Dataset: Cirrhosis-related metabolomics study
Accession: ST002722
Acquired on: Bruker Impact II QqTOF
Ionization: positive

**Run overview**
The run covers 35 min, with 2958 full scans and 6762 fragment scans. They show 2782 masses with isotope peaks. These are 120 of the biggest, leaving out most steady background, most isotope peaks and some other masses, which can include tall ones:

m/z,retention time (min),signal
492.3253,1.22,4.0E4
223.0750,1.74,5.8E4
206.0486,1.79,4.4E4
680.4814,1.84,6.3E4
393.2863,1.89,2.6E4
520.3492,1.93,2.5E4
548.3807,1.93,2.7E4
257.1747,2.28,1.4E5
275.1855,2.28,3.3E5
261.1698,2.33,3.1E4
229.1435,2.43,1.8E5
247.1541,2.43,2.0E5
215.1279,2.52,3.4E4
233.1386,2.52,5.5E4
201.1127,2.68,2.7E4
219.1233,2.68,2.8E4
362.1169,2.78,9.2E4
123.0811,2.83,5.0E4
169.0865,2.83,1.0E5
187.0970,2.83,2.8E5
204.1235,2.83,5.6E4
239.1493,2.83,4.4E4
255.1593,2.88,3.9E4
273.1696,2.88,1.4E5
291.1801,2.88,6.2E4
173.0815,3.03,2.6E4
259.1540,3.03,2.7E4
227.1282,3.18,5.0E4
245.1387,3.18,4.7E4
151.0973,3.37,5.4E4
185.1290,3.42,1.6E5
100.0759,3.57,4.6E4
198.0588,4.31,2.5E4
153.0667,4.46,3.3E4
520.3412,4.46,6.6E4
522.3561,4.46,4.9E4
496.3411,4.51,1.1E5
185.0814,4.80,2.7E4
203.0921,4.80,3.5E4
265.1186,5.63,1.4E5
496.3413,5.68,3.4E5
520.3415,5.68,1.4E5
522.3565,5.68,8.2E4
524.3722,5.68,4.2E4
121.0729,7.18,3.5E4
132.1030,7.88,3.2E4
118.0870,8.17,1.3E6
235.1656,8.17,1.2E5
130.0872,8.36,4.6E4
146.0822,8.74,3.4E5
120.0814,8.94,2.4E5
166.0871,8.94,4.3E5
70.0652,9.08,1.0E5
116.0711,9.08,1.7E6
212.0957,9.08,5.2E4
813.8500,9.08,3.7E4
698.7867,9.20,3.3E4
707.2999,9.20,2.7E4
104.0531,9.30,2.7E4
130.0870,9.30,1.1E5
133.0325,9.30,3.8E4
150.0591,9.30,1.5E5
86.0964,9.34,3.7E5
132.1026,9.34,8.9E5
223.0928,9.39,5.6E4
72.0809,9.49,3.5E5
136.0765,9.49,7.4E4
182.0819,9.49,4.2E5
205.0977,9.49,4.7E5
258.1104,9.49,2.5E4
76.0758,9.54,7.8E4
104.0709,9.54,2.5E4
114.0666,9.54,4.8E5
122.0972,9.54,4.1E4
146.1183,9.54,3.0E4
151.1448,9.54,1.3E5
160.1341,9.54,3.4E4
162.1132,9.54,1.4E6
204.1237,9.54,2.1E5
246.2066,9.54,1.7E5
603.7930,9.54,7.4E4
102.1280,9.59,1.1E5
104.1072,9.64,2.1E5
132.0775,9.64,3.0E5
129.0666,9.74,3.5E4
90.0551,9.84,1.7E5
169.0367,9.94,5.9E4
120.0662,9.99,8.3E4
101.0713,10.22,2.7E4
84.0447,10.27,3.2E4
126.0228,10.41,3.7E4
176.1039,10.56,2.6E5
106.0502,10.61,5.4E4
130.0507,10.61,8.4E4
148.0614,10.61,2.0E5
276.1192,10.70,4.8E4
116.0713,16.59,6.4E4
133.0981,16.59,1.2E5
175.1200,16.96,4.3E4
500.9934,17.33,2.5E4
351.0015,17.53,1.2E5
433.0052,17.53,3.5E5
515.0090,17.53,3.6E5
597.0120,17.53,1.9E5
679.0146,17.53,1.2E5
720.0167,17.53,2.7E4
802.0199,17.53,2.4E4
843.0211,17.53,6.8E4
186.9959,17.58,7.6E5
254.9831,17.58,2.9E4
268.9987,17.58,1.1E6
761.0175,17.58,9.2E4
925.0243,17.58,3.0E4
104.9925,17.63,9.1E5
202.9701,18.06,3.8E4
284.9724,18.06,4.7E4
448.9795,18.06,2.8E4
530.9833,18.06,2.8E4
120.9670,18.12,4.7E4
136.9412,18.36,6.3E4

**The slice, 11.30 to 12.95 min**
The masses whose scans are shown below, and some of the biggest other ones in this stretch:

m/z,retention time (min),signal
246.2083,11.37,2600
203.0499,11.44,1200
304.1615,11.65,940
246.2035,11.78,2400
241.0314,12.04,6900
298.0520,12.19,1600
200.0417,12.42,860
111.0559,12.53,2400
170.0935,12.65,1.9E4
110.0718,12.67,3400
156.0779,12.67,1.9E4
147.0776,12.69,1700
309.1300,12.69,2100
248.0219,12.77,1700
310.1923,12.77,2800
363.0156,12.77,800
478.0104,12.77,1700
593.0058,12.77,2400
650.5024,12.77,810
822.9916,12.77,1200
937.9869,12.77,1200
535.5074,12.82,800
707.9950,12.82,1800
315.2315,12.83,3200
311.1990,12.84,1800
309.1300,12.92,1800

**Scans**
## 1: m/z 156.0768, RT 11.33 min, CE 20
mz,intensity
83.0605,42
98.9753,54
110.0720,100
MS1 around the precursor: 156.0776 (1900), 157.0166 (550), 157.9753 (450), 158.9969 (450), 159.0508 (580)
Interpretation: histidine, NC(Cc1c[nH]cn1)C(=O)O or a close isomer (C6H9N3O2, [M+H]+). Estimated probability 0.95. Class: Carboxylic acids and derivatives.
Peak assignments: 83.0605 C4H7N2+; 110.0720 C5H8N3+
Structure candidates for C6H9N3O2 [M+H]+, most likely first: histidine, NC(Cc1c[nH]cn1)C(=O)O (0.48); none of these (0.52)

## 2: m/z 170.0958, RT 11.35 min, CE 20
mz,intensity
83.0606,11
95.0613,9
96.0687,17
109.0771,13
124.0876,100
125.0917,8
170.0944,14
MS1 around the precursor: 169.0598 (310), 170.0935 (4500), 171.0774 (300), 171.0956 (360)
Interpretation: No confident formula. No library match.

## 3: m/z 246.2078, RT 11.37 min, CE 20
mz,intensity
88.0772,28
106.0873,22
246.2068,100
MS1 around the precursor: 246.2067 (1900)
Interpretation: C13H28NO3+; most likely C13H27NO3 as [M+H]+. No structure assigned. Estimated probability 0.81. Class: Fatty Acyls. A better scan would help confirm this.
Peak assignments: 88.0772 C4H10NO+; 106.0873 C4H12NO2+; 246.2068 precursor

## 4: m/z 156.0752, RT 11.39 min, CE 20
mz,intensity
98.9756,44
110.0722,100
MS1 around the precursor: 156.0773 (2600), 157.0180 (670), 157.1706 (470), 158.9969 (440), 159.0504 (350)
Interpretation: histidine, NC(Cc1c[nH]cn1)C(=O)O or a close isomer (C6H9N3O2, [M+H]+). Estimated probability 0.94. Class: Carboxylic acids and derivatives.
Peak assignments: 110.0722 C5H8N3+
Structure candidates for C6H9N3O2 [M+H]+, most likely first: histidine, NC(Cc1c[nH]cn1)C(=O)O (0.47); none of these (0.53)

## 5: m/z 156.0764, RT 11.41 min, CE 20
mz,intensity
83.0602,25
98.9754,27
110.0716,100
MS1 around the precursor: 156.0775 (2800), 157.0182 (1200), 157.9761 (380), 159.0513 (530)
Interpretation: histidine, NC(Cc1c[nH]cn1)C(=O)O or a close isomer (C6H9N3O2, [M+H]+). Estimated probability 0.95. Class: Carboxylic acids and derivatives.
Peak assignments: 83.0602 C4H7N2+; 110.0716 C5H8N3+
Structure candidates for C6H9N3O2 [M+H]+, most likely first: histidine, NC(Cc1c[nH]cn1)C(=O)O (0.48); none of these (0.52)

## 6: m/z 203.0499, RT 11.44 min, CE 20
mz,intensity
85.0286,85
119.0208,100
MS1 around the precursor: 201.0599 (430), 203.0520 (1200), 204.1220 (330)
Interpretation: C7H11N2O3S+; most likely C7H10N2O3S as [M+H]+. No structure assigned. Some main peaks are unassigned, so the spectrum may be mixed.

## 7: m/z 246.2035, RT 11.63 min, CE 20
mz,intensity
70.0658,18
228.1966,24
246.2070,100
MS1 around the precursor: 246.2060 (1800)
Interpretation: C13H28NO3+; most likely C13H27NO3 as [M+H]+. No structure assigned. Estimated probability 0.80.
Peak assignments: 70.0658 C4H8N+; 228.1966 C13H26NO2+; 246.2070 precursor

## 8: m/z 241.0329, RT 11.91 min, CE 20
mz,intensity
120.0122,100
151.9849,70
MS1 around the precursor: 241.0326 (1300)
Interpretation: Likely Cystine, NC(CSSCC(N)C(=O)O)C(=O)O (C6H12N2O4S2, [M+H]+). Estimated probability 0.85. Class: Carboxylic acids and derivatives. A better scan would help confirm this.
Peak assignments: 120.0122 C3H6NO2S+; 151.9849 C3H6NO2S2+
Structure candidates for C6H12N2O4S2 [M+H]+, most likely first: Cystine, NC(CSSCC(N)C(=O)O)C(=O)O (0.85); none of these (0.15)

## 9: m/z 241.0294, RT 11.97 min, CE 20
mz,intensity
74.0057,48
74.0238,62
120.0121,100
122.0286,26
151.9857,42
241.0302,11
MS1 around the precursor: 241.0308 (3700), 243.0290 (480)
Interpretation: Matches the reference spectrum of Cystine. Formula C6H12N2O4S2, ion [M+H]+, structure NC(CSSCC(N)C(=O)O)C(=O)O. Belongs to Carboxylic acids and derivatives.
Peak assignments: 74.0057 C2H4NS+; 74.0238 C2H4NO2+; 120.0121 C3H6NO2S+; 122.0286 C3H8NO2S+; 151.9857 C3H6NO2S2+; 241.0302 precursor

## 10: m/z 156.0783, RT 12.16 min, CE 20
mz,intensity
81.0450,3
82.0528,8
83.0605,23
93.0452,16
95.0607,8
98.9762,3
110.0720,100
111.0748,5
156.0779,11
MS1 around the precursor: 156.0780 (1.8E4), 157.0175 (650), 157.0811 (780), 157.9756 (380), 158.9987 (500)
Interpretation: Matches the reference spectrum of histidine. Formula C6H9N3O2, ion [M+H]+, structure NC(Cc1cnc[nH]1)C(=O)O. Compound class: Organic acids and derivatives / Carboxylic acids and derivatives.
Peak assignments: 83.0605 C4H7N2+; 93.0452 C5H5N2+; 95.0607 C5H7N2+; 110.0720 C5H8N3+ histidine immonium; 156.0779 precursor

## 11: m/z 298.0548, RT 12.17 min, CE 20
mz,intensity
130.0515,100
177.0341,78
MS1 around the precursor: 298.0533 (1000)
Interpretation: Likely Cystinylglycine, NC(CSSCC(N)C(=O)NCC(=O)O)C(=O)O or a close isomer (C8H15N3O5S2, [M+H]+). Estimated probability 0.75. Class: Carboxylic acids and derivatives. A better scan would help confirm this.
Peak assignments: 130.0515 C5H8NO3+; 177.0341 C5H9N2O3S+

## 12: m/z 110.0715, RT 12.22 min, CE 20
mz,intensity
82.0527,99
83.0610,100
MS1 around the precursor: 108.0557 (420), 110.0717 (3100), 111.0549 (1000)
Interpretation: This mass peaks at the same time as that of scan 1, whose fragments include this mass, so it may be a piece formed before the scan. Going by this scan only: C5H8N3+; most likely C5H7N3 as [M+H]+. No structure assigned. A better scan would help confirm this. Estimated probability 0.91.
Peak assignments: 83.0610 C4H7N2+

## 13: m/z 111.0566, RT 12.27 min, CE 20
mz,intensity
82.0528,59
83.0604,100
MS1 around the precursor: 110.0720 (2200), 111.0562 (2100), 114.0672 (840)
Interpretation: Likely Imidazole-4-acetaldehyde, O=CCc1c[nH]cn1 (C5H6N2O, [M+H]+). Estimated probability 0.74. Class: Azoles.
Peak assignments: 83.0604 C4H7N2+
Structure candidates for C5H6N2O [M+H]+, most likely first: Imidazole-4-acetaldehyde, O=CCc1c[nH]cn1 (0.74); none of these (0.26)

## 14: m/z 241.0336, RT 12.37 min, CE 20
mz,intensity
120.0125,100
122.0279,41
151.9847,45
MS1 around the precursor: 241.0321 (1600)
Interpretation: Likely Cystine, NC(CSSCC(N)C(=O)O)C(=O)O or a close isomer (C6H12N2O4S2, [M+H]+). Estimated probability 0.83. Class: Carboxylic acids and derivatives.
Peak assignments: 120.0125 C3H6NO2S+; 122.0279 C3H8NO2S+; 151.9847 C3H6NO2S2+
Structure candidates for C6H12N2O4S2 [M+H]+, most likely first: Cystine, NC(CSSCC(N)C(=O)O)C(=O)O (0.41); none of these (0.59)

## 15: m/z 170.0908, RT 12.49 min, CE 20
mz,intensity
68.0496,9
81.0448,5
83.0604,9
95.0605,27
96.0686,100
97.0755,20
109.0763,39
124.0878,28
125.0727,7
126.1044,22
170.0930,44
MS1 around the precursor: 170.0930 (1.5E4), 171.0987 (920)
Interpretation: C7H12N3O2+; most likely C7H11N3O2 as [M+H]+. No structure assigned. Estimated probability 0.90.
Peak assignments: 68.0496 C4H6N+; 81.0448 C4H5N2+; 83.0604 C4H7N2+; 95.0605 C5H7N2+; 97.0755 C5H9N2+; 109.0763 C6H9N2+; 124.0878 C6H10N3+; 125.0727 C6H9N2O+; 126.1044 C6H12N3+; 170.0930 precursor
Structure candidates for C7H11N3O2 [M+H]+, most likely first: 1-Methyl-L-histidine, Cn1cnc(CC(N)C(=O)O)c1 (0.30); 3-methylhistidine, Cn1cncc1CC(N)C(=O)O (0.12); none of these (0.58)

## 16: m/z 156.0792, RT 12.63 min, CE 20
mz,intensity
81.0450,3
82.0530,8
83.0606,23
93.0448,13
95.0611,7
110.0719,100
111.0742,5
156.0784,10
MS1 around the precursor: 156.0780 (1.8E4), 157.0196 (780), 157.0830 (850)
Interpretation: Tentatively histidine, NC(Cc1c[nH]cn1)C(=O)O or a related isomer (C6H9N3O2, [M+H]+). Estimated probability 0.60. Class: Carboxylic acids and derivatives.
Peak assignments: 83.0606 C4H7N2+; 93.0448 C5H5N2+; 95.0611 C5H7N2+; 110.0719 C5H8N3+; 156.0784 precursor
Structure candidates for C6H9N3O2 [M+H]+, most likely first: histidine, NC(Cc1c[nH]cn1)C(=O)O (0.30); 3-Imidazolyl-alanine, NC(Cc1ncc[nH]1)C(=O)O (0.04); none of these (0.66)

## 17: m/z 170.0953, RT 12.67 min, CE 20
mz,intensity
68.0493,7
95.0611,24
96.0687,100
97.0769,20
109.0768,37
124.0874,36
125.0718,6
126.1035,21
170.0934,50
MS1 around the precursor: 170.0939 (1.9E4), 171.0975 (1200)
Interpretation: C7H12N3O2+; most likely C7H11N3O2 as [M+H]+. No structure assigned. Estimated probability 0.90. Class: Carboxylic acids and derivatives.
Peak assignments: 68.0493 C4H6N+; 95.0611 C5H7N2+; 97.0769 C5H9N2+; 109.0768 C6H9N2+; 124.0874 C6H10N3+; 125.0718 C6H9N2O+; 126.1035 C6H12N3+; 170.0934 precursor
Structure candidates for C7H11N3O2 [M+H]+, most likely first: 1-Methyl-L-histidine, Cn1cnc(CC(N)C(=O)O)c1 (0.30); 3-methylhistidine, Cn1cncc1CC(N)C(=O)O (0.12); none of these (0.58)

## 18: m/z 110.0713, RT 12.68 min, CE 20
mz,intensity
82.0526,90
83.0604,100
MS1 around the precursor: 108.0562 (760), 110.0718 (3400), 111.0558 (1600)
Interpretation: This mass peaks at the same time as that of scan 1, whose fragments include this mass, so it may be a piece broken off in the ion source. Going by this scan only: C5H8N3+; most likely C5H7N3 as [M+H]+. No structure assigned. A better scan would help confirm this. Estimated probability 0.92.
Peak assignments: 83.0604 C4H7N2+

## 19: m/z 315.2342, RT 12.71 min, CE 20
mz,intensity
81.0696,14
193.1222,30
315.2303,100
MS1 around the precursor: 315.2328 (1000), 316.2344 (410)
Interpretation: C21H31O2+; most likely C21H30O2 as [M+H]+. No structure assigned. Estimated probability 0.92. Class: Prenol lipids. A better scan would help confirm this.
Peak assignments: 81.0696 C6H9+; 193.1222 C12H17O2+; 315.2303 precursor

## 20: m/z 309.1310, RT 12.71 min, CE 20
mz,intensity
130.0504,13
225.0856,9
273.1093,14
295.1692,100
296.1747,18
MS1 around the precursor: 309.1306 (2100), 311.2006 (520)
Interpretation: The ion is C11H21N2O8+. A better scan would help confirm this. Some main peaks are unassigned, so the spectrum may be mixed.

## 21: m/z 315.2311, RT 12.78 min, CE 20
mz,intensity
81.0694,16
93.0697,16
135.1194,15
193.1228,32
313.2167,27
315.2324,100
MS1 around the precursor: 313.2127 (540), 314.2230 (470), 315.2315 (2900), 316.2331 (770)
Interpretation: C21H31O2+; most likely C21H30O2 as [M+H]+. No structure assigned. Estimated probability 0.92.
Peak assignments: 81.0694 C6H9+; 93.0697 C7H9+; 193.1228 C12H17O2+; 315.2324 precursor

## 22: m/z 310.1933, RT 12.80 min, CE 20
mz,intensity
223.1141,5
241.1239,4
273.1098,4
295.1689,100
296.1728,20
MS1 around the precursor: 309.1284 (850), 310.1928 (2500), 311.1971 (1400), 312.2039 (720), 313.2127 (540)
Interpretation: No confident formula. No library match.

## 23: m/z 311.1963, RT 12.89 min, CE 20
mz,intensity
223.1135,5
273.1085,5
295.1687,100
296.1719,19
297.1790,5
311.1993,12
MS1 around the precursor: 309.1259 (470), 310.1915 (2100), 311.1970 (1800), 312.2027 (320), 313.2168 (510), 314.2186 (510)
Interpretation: Ranked ion formulas (unconfirmed): C16H27N2O4+ 0.60. The first would be C16H26N2O4 as [M+H]+. If C16H27N2O4+: fragments: 297.1790 C15H25N2O4+, 295.1687 C15H23N2O4+. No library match.

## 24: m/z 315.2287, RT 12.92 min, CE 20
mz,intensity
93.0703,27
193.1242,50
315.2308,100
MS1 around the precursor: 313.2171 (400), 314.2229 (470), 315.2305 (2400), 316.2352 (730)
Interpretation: C21H31O2+; most likely C21H30O2 as [M+H]+. No structure assigned. Estimated probability 0.92. Class: Prenol lipids. A better scan would help confirm this.
Peak assignments: 93.0703 C7H9+; 193.1242 C12H17O2+; 315.2308 precursor

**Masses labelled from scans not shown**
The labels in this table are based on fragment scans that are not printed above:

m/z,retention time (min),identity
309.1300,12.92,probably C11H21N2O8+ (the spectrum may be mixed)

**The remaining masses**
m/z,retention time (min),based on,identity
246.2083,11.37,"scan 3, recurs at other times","probably C13H27NO3 [M+H]+ (perhaps background, or a peak's tail)"
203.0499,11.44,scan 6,probably C7H10N2O3S [M+H]+ (the spectrum may be mixed)
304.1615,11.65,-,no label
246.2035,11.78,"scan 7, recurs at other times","probably C13H27NO3 [M+H]+ (perhaps background, or a peak's tail)"
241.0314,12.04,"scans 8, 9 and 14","likely Cystine, C6H12N2O4S2 [M+H]+"
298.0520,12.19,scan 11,"likely Cystinylglycine or an isomer, C8H15N3O5S2 [M+H]+"
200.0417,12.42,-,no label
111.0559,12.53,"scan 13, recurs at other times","likely Imidazole-4-acetaldehyde, C5H6N2O [M+H]+ (perhaps background, or a peak's tail)"
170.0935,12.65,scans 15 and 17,probably C7H11N3O2 [M+H]+
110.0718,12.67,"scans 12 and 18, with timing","C5H8N3+, probably an in-source fragment of the molecule that gives 156.0779 (histidine or an isomer)"
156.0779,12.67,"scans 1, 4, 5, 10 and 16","histidine or an isomer, C6H9N3O2 [M+H]+"
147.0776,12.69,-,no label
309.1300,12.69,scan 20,probably C11H21N2O8+ (the spectrum may be mixed)
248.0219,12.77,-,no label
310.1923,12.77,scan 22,no label
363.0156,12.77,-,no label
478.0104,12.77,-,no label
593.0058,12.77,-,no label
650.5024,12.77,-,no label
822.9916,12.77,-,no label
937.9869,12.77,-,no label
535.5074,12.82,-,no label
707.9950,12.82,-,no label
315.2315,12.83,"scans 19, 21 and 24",probably C21H30O2 [M+H]+
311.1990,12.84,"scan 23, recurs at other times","no label (perhaps background, or a peak's tail)"

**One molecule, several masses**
- At 12.67 min, 2 masses probably come from one molecule, histidine or an isomer (C6H9N3O2): 156.0779 [M+H]+ and 110.0718 fragment.